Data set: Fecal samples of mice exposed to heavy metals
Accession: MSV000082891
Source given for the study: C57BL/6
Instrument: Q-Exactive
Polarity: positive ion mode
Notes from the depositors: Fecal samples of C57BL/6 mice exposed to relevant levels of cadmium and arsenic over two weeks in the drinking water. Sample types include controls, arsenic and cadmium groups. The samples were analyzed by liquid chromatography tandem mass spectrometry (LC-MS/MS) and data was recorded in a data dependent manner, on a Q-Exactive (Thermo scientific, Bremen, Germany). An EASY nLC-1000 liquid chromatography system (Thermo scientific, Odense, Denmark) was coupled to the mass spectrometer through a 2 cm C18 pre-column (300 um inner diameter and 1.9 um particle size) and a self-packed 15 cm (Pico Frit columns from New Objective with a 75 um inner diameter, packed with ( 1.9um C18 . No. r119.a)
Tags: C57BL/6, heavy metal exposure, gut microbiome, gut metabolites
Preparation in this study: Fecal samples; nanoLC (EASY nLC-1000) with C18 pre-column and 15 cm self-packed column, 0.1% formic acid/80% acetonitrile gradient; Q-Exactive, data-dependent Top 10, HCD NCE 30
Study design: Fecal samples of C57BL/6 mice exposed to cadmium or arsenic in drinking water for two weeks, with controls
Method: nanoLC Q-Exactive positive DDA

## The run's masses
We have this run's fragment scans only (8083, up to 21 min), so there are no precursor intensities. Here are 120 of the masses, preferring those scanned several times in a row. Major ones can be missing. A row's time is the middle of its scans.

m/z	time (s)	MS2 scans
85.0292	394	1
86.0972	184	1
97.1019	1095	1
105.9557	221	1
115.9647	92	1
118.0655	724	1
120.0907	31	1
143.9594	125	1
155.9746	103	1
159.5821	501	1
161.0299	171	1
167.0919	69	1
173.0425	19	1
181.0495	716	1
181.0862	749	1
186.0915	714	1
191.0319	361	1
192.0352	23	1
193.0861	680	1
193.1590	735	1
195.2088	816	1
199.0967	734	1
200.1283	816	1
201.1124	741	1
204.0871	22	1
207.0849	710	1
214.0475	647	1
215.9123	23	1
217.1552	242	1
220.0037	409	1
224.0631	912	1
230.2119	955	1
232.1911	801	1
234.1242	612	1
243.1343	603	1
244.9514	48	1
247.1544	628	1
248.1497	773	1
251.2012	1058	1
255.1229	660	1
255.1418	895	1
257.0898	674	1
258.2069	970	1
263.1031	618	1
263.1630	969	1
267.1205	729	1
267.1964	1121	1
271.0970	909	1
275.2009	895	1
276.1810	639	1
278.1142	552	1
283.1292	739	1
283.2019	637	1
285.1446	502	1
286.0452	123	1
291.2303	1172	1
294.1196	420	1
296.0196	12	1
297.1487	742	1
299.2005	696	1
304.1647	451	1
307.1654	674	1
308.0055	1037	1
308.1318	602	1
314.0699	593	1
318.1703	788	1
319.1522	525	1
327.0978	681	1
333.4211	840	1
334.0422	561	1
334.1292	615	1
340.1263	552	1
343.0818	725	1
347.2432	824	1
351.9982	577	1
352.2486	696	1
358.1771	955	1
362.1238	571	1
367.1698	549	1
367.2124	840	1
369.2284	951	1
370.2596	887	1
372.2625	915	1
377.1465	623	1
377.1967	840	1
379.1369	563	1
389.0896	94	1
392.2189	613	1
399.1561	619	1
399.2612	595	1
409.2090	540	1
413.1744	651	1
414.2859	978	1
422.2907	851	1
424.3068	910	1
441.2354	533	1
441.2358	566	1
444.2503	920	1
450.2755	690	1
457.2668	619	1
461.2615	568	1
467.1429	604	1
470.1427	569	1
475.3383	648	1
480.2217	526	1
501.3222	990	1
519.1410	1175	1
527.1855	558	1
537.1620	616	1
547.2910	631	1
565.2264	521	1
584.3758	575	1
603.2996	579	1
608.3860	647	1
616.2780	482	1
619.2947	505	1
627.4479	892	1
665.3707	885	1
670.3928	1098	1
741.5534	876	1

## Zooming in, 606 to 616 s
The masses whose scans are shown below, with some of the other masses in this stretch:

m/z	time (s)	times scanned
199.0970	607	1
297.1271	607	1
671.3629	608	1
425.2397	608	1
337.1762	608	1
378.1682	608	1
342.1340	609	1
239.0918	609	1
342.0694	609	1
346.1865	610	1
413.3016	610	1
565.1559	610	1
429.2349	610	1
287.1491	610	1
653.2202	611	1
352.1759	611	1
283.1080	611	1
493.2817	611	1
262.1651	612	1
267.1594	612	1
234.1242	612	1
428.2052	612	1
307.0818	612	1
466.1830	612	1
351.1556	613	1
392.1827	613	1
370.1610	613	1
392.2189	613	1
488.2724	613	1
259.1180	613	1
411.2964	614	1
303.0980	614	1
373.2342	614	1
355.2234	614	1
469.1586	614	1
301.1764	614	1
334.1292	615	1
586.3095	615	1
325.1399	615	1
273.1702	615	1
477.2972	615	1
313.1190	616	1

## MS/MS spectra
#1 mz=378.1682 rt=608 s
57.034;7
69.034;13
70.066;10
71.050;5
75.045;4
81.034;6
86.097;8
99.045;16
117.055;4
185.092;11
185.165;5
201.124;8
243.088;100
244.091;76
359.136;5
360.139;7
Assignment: [M+H]+ of C18H23N3O6; a weak lead is Pro-Asp-Phe, O=C(O)CC(NC(=O)C1CCCN1)C(=O)NC(Cc1ccccc1)C(=O)O or something close to it. A better scan would help confirm this. (p = 0.66).
Fragment ions:
243.088 C11H15O6+ (C7H9N3 lost)
201.124 C9H17N2O3+ (C9H7NO3 lost)
185.092 C8H13N2O3+ (C10H11NO3 lost)
117.055 C5H9O3+
99.045 C5H7O2+
86.097 C5H12N+
81.034 C5H5O+
75.045 C3H7O2+
71.050 C4H7O+
70.066 C4H8N+
69.034 C4H5O+
57.034 C3H5O+

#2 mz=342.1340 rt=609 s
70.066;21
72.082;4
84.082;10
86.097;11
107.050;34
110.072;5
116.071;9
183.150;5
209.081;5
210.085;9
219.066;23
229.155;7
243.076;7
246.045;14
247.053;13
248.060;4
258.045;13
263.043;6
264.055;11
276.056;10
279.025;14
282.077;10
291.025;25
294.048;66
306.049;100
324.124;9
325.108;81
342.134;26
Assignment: Tentative composition C19H20NO5+. Another ion of the same compound would help confirm this. Some main peaks are unassigned, so the spectrum may be mixed.

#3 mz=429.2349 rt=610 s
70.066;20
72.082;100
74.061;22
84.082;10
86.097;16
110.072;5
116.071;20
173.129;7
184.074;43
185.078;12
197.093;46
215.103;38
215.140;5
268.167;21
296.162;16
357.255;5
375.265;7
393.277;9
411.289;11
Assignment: By mass alone: 116.071 C5H10NO2+, 86.097 C5H12N+, 84.082 C5H10N+, 74.061 C3H8NO+, 72.082 C4H10N+, 70.066 C4H8N+. Formula: undetermined. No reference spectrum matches.

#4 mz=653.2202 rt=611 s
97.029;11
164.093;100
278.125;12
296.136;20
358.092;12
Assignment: [M+H]+ of C24H33N10O10P; a weak lead is CN(C)c1ncnc2c1ncn2C1OC(COP(=O)(O)OCC2OC(n3cnc4c(N(C)C)ncnc43)C(O)C2O)C(O)C1O or something close to it. (p = 0.51). Class: Purine nucleotides.
Fragment ions:
97.029 C5H5O2+
Structure candidates for C24H33N10O10P [M+H]+, most likely first:
CN(C)c1ncnc2c1ncn2C1OC(COP(=O)(O)OCC2OC(n3cnc4c(N(C)C)ncnc43)C(O)C2O)C(O)C1O: 0.35
CN(C)c1ncnc2c1ncn2C1OC(COP(=O)(O)OC2C(CO)OC(n3cnc4c(N(C)C)ncnc43)C2O)C(O)C1O (in silico): 0.05
CN(C)c1ncnc2c1ncn2C1OC(COP(=O)(O)OC2C(O)C(CO)OC2n2cnc3c(N(C)C)ncnc32)C(O)C1O (in silico): 0.05
something else: 0.55

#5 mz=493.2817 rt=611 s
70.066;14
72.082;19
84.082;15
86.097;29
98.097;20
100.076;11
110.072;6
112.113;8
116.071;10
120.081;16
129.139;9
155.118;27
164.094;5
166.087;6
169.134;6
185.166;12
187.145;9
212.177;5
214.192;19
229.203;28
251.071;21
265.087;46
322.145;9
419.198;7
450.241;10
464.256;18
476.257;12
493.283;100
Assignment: Tentative composition C28H37N4O4+. (p = 0.50).
Fragment ions:
493.283 precursor
476.257 C28H34N3O4+ (NH3 lost)
464.256 C27H34N3O4+ (CH3N lost)
450.241 C26H32N3O4+ (C2H5N lost)
419.198 C25H27N2O4+ (C3H10N2 lost)
322.145 C20H20NO3+ (C8H17N3O lost)
265.087 C17H13O3+
251.071 C16H11O3+
229.203 C11H25N4O+
214.192 C11H24N3O+
212.177 C11H22N3O+
187.145 C9H19N2O2+
185.166 C10H21N2O+
169.134 C9H17N2O+
166.087 C9H12NO2+
155.118 C8H15N2O+
129.139 C7H17N2+
120.081 C8H10N+
116.071 C5H10NO2+
112.113 C7H14N+
110.072 C5H8N3+
100.076 C5H10NO+
98.097 C6H12N+
86.097 C5H12N+
84.082 C5H10N+
72.082 C4H10N+
70.066 C4H8N+
Structure candidates for C28H36N4O4 [M+H]+, most likely first:
O=C1C2c3cc(ccc3OC2c2ccc(O)cc2)C2CC(O)=NCCCN1CCCCNCCCN2: 0.21
something else: 0.79

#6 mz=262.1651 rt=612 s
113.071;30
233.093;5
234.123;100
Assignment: Ion formula C12H24NO5+; adduct and structure open. A better scan would help confirm this. Some main peaks are unassigned, so the spectrum may be mixed.

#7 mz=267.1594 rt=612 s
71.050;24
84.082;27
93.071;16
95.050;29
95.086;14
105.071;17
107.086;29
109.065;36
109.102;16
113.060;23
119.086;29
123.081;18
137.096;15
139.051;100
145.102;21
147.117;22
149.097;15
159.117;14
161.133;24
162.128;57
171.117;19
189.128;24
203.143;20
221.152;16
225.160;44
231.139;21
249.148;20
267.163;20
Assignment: Losses from the precursor: H2O to 249.148, 2 H2O to 231.139. By mass alone: 162.128 C11H16N+, 161.133 C12H17+, 159.117 C12H15+, 147.117 C11H15+, 145.102 C11H13+, 123.081 C8H11O+, 119.086 C9H11+, 113.060 C6H9O2+, 109.102 C8H13+, 109.065 C7H9O+, 107.086 C8H11+, 105.071 C8H9+, 95.086 C7H11+, 95.050 C6H7O+, 93.071 C7H9+, 84.082 C5H10N+, 71.050 C4H7O+. Formula: undetermined. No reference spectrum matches.

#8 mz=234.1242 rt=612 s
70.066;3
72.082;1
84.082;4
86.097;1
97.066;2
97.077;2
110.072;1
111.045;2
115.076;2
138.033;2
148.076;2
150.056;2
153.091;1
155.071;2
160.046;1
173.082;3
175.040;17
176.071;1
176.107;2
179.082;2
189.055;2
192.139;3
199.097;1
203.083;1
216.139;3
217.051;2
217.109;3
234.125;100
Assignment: By mass alone: 111.045 C6H7O2+, 110.072 C5H8N3+, 97.077 C5H9N2+, 97.066 C6H9O+, 86.097 C5H12N+, 84.082 C5H10N+, 72.082 C4H10N+, 70.066 C4H8N+. Formula: undetermined. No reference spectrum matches.

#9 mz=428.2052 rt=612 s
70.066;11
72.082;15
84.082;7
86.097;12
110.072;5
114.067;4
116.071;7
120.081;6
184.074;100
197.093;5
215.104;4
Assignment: Ion C17H35NO9P+, likely [M+H]+ of C17H34NO9P; structure open. (p = 0.80).
Fragment ions:
184.074 C5H15NO4P+
120.081 C8H10N+
116.071 C5H10NO2+
86.097 C5H12N+
84.082 C5H10N+
72.082 C4H10N+
70.066 C4H8N+

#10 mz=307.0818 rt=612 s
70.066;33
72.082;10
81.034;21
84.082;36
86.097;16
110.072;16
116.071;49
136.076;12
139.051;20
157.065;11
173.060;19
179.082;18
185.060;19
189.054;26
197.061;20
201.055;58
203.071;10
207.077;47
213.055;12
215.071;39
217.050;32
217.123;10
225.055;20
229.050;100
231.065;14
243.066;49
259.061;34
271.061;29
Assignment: Losses from the precursor: 2 H2O to 271.061, CH2O2 + H2O to 243.066. By mass alone: 139.051 C6H7N2O2+, 136.076 C8H10NO+, 116.071 C5H10NO2+, 86.097 C5H12N+, 84.082 C5H10N+, 81.034 C5H5O+, 72.082 C4H10N+, 70.066 C4H8N+. Formula: undetermined. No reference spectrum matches.

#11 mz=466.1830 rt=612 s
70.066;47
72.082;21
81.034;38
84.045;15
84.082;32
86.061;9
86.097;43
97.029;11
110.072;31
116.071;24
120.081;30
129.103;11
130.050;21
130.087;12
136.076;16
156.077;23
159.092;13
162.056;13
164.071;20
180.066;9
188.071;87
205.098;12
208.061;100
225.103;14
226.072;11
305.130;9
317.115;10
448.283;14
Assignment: Ion C21H28N3O9+, likely [M+H]+ of C21H27N3O9; structure open. (p = 0.83).
Fragment ions:
317.115 C16H17N2O5+ (C5H11NO4 lost)
305.130 C19H17N2O2+
226.072 C10H12NO5+
225.103 C14H13N2O+
208.061 C10H10NO4+
205.098 C11H13N2O2+
188.071 C11H10NO2+
180.066 C9H10NO3+
164.071 C9H10NO2+
162.056 C9H8NO2+
159.092 C10H11N2+
156.077 C6H10N3O2+
136.076 C8H10NO+
130.087 C6H12NO2+
130.050 C5H8NO3+
129.103 C6H13N2O+
120.081 C8H10N+
116.071 C5H10NO2+
110.072 C5H8N3+
97.029 C5H5O2+
86.097 C5H12N+
86.061 C4H8NO+
84.082 C5H10N+
84.045 C4H6NO+
81.034 C5H5O+
72.082 C4H10N+
70.066 C4H8N+

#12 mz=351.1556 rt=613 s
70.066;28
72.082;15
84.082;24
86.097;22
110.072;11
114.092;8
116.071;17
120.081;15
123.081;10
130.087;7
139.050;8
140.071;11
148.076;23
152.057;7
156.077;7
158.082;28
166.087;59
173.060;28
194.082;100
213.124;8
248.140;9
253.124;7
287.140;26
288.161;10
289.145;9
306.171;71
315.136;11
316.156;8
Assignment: Ion C17H23N2O6+, likely [M+H]+ of C17H22N2O6; structure open. (p = 0.74).
Fragment ions:
315.136 C17H19N2O4+ (2 H2O lost)
287.140 C16H19N2O3+ (CH2O2 + H2O lost)
213.124 C10H17N2O3+ (C7H6O3 lost)
194.082 C10H12NO3+ (C7H11NO3 lost)
173.060 C11H9O2+ (C6H14N2O4 lost)
166.087 C9H12NO2+ (C8H11NO4 lost)
158.082 C7H12NO3+ (C10H11NO3 lost)
148.076 C9H10NO+
140.071 C7H10NO2+
139.050 C6H7N2O2+
130.087 C6H12NO2+
123.081 C8H11O+
120.081 C8H10N+
116.071 C5H10NO2+
114.092 C6H12NO+
86.097 C5H12N+
84.082 C5H10N+
72.082 C4H10N+
70.066 C4H8N+

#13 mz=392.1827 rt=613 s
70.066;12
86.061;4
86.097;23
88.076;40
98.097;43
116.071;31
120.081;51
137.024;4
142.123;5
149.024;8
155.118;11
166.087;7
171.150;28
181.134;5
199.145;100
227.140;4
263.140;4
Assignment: Ion C19H26N3O6+, likely [M+H]+ of C19H25N3O6; structure open. A better scan would help confirm this. (p = 0.79).
Fragment ions:
263.140 C14H19N2O3+ (C5H7NO3 lost)
227.140 C11H19N2O3+ (C8H7NO3 lost)
199.145 C10H19N2O2+ (C9H7NO4 lost)
181.134 C10H17N2O+
171.150 C9H19N2O+
166.087 C9H12NO2+
155.118 C8H15N2O+
149.024 C8H5O3+
142.123 C8H16NO+
137.024 C7H5O3+
120.081 C8H10N+
116.071 C5H10NO2+
98.097 C6H12N+
88.076 C4H10NO+
86.097 C5H12N+
86.061 C4H8NO+
70.066 C4H8N+

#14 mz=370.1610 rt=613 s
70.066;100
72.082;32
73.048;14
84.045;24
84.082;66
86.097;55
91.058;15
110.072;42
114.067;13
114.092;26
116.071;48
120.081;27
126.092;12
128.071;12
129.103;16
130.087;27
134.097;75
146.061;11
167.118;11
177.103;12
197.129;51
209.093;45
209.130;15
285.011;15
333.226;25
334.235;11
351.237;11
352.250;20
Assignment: Tentative composition C16H24N3O7+. (p = 0.63).
Fragment ions:
209.130 C11H17N2O2+ (C5H7NO5 lost)
209.093 C10H13N2O3+ (C6H11NO4 lost)
197.129 C10H17N2O2+ (C6H7NO5 lost)
177.103 C10H13N2O+ (C6H11NO6 lost)
167.118 C9H15N2O+
146.061 C9H8NO+
134.097 C9H12N+
130.087 C6H12NO2+
129.103 C6H13N2O+
128.071 C6H10NO2+
126.092 C7H12NO+
120.081 C8H10N+
116.071 C5H10NO2+
114.092 C6H12NO+
114.067 C4H8N3O+
110.072 C5H8N3+
86.097 C5H12N+
84.082 C5H10N+
84.045 C4H6NO+
72.082 C4H10N+
70.066 C4H8N+

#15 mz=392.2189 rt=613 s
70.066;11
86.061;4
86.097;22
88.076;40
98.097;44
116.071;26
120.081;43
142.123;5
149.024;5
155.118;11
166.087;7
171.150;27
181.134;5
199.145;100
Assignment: Tentative composition C20H30N3O5+. (p = 0.62).
Fragment ions:
199.145 C10H19N2O2+ (C10H11NO3 lost)
181.134 C10H17N2O+
171.150 C9H19N2O+
166.087 C9H12NO2+
155.118 C8H15N2O+
149.024 C8H5O3+
142.123 C8H16NO+
120.081 C8H10N+
116.071 C5H10NO2+
98.097 C6H12N+
88.076 C4H10NO+
86.097 C5H12N+
86.061 C4H8NO+
70.066 C4H8N+

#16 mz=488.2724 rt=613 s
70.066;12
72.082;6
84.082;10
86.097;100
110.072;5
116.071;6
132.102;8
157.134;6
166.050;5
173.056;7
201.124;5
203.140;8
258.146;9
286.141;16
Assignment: Ion C21H38N5O8+, likely [M+H]+ of C21H37N5O8; structure open. A better scan would help confirm this. (p = 0.81).
Fragment ions:
286.141 C12H20N3O5+
258.146 C11H20N3O4+
203.140 C9H19N2O3+
201.124 C9H17N2O3+
173.056 C6H9N2O4+
166.050 C8H8NO3+
157.134 C8H17N2O+
132.102 C6H14NO2+
116.071 C5H10NO2+
110.072 C5H8N3+
86.097 C5H12N+
84.082 C5H10N+
72.082 C4H10N+
70.066 C4H8N+

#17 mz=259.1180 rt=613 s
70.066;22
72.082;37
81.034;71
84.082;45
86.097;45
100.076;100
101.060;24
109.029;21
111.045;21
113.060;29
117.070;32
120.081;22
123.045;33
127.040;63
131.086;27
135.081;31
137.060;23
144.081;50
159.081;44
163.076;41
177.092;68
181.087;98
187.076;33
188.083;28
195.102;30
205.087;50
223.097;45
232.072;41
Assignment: Losses from the precursor: 2 H2O to 223.097, 3 H2O to 205.087, CH2O2 + H2O to 195.102, C6H10O4 to 113.060. By mass alone: 144.081 C10H10N+, 127.040 C6H7O3+, 123.045 C7H7O2+, 120.081 C8H10N+, 113.060 C6H9O2+, 111.045 C6H7O2+, 109.029 C6H5O2+, 101.060 C5H9O2+, 100.076 C5H10NO+, 86.097 C5H12N+, 84.082 C5H10N+, 81.034 C5H5O+, 72.082 C4H10N+, 70.066 C4H8N+. Formula: undetermined. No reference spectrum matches.

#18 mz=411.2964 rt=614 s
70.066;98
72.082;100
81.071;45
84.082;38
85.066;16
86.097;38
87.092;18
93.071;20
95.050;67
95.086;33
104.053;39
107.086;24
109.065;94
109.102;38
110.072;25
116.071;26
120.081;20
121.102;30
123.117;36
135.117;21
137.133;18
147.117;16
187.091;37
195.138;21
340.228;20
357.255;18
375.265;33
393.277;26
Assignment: Tentative composition C21H39N4O4+. Another ion of the same compound would help confirm this. (p = 0.68).
Fragment ions:
195.138 C12H19O2+
147.117 C11H15+
137.133 C10H17+
135.117 C10H15+
123.117 C9H15+
121.102 C9H13+
120.081 C8H10N+
116.071 C5H10NO2+
110.072 C5H8N3+
109.102 C8H13+
109.065 C7H9O+
107.086 C8H11+
95.086 C7H11+
95.050 C6H7O+
93.071 C7H9+
87.092 C4H11N2+
86.097 C5H12N+
85.066 C5H9O+
84.082 C5H10N+
81.071 C6H9+
72.082 C4H10N+
70.066 C4H8N+

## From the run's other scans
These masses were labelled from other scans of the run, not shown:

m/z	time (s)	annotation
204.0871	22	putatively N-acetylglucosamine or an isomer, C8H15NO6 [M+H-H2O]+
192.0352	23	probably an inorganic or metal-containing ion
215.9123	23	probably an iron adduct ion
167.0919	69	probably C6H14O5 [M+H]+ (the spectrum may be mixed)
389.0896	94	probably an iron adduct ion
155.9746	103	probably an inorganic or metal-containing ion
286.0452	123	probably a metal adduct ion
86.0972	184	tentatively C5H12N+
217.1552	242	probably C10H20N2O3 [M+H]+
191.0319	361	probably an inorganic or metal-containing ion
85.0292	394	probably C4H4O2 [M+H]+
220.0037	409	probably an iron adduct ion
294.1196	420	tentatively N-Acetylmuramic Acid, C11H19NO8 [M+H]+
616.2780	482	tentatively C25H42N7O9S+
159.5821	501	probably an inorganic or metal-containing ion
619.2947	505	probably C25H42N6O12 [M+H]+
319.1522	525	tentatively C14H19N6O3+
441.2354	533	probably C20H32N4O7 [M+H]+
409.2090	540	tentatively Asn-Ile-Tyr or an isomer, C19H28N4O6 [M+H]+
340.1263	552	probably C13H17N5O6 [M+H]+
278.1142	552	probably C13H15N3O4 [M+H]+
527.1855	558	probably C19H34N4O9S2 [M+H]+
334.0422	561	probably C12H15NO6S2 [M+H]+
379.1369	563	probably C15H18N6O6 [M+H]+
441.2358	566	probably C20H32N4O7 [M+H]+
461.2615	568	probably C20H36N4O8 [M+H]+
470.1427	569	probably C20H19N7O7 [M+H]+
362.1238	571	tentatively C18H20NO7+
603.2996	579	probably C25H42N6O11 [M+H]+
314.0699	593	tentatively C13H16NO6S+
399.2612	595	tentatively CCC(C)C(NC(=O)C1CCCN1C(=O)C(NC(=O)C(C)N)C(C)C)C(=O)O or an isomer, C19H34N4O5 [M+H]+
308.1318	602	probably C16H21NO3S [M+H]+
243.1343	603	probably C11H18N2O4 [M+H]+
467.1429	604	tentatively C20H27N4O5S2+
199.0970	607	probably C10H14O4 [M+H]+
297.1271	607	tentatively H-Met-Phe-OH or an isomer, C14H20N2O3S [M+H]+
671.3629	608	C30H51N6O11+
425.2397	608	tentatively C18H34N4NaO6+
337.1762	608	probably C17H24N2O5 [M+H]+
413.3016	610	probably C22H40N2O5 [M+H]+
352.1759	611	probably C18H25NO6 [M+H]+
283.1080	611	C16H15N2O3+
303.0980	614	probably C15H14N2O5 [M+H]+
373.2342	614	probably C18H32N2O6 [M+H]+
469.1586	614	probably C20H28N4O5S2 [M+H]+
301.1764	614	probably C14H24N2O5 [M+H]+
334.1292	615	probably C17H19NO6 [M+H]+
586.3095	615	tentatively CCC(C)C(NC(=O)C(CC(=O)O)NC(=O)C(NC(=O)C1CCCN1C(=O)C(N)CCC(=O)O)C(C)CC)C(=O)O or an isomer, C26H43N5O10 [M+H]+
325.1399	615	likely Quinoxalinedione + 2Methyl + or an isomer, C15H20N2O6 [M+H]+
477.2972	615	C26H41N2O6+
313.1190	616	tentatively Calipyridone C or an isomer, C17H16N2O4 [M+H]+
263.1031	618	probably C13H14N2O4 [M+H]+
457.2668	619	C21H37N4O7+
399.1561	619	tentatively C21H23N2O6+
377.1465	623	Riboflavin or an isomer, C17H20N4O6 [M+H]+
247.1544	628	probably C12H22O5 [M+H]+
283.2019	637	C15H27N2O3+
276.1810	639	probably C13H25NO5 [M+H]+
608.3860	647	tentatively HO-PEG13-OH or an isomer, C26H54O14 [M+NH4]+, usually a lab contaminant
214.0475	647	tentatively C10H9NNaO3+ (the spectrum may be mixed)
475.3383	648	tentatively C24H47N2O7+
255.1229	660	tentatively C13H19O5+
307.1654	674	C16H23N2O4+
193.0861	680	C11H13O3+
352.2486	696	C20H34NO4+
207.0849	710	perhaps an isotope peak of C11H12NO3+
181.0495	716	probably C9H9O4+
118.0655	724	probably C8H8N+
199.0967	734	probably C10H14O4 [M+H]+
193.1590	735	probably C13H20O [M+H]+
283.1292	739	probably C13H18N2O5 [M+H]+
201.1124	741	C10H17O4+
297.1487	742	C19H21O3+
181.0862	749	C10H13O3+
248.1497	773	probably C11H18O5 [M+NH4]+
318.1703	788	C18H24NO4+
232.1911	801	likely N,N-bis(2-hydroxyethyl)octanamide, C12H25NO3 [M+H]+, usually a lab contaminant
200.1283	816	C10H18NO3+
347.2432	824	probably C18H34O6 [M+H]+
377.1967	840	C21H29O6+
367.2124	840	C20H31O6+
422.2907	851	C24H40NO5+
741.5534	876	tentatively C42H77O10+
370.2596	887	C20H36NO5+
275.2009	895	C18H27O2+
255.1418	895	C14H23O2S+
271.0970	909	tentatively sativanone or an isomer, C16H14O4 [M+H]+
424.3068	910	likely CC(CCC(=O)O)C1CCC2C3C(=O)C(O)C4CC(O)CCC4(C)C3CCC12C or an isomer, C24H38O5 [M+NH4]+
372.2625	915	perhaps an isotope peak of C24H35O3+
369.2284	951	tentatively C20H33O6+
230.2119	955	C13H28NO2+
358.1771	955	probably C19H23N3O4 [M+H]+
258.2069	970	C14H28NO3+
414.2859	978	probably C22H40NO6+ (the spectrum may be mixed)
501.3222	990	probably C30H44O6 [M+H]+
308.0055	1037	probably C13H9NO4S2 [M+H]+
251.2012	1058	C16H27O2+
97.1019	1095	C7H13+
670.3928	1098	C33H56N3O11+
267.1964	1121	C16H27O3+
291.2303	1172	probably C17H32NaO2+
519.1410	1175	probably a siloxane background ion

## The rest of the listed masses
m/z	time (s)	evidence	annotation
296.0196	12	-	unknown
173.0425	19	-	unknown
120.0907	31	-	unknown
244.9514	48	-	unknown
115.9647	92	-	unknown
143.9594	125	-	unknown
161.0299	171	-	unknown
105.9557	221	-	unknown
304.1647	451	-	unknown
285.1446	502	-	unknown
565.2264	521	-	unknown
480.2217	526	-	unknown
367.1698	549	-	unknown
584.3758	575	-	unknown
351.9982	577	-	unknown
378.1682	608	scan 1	tentatively Pro-Asp-Phe or an isomer, C18H23N3O6 [M+H]+
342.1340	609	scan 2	tentatively C19H20NO5+ (the spectrum may be mixed)
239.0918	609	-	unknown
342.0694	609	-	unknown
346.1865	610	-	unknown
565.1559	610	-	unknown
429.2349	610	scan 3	unknown
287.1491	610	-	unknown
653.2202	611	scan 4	tentatively CN(C)c1ncnc2c1ncn2C1OC(COP(=O)(O)OCC2OC(n3cnc4c(N(C)C)ncnc43)C(O)C2O)C(O)C1O or an isomer, C24H33N10O10P [M+H]+
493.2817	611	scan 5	tentatively C28H37N4O4+
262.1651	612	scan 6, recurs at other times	probably C12H24NO5+ (the spectrum may be mixed) (perhaps background, or a peak's tail)
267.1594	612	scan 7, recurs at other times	unknown (perhaps background, or a peak's tail)
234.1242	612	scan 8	unknown
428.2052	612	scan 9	probably C17H34NO9P [M+H]+
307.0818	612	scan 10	unknown
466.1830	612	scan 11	probably C21H27N3O9 [M+H]+
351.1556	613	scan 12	probably C17H22N2O6 [M+H]+
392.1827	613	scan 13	probably C19H25N3O6 [M+H]+
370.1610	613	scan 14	tentatively C16H24N3O7+
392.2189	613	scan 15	tentatively C20H30N3O5+
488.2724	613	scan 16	probably C21H37N5O8 [M+H]+
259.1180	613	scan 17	unknown
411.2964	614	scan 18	tentatively C21H39N4O4+
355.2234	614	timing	probably [M+H-H2O]+ of the molecule that gives 373.2342 (C18H32N2O6)
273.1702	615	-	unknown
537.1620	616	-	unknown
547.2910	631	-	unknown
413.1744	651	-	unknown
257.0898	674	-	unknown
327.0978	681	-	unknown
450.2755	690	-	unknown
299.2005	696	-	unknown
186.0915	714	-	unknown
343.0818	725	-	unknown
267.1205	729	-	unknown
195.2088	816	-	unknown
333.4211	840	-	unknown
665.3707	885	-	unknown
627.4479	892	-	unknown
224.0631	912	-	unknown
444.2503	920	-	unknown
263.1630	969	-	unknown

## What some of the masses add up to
- At 614 s, 2 masses probably come from one molecule, C18H32N2O6: 373.2342 [M+H]+ and 355.2234 [M+H-H2O]+.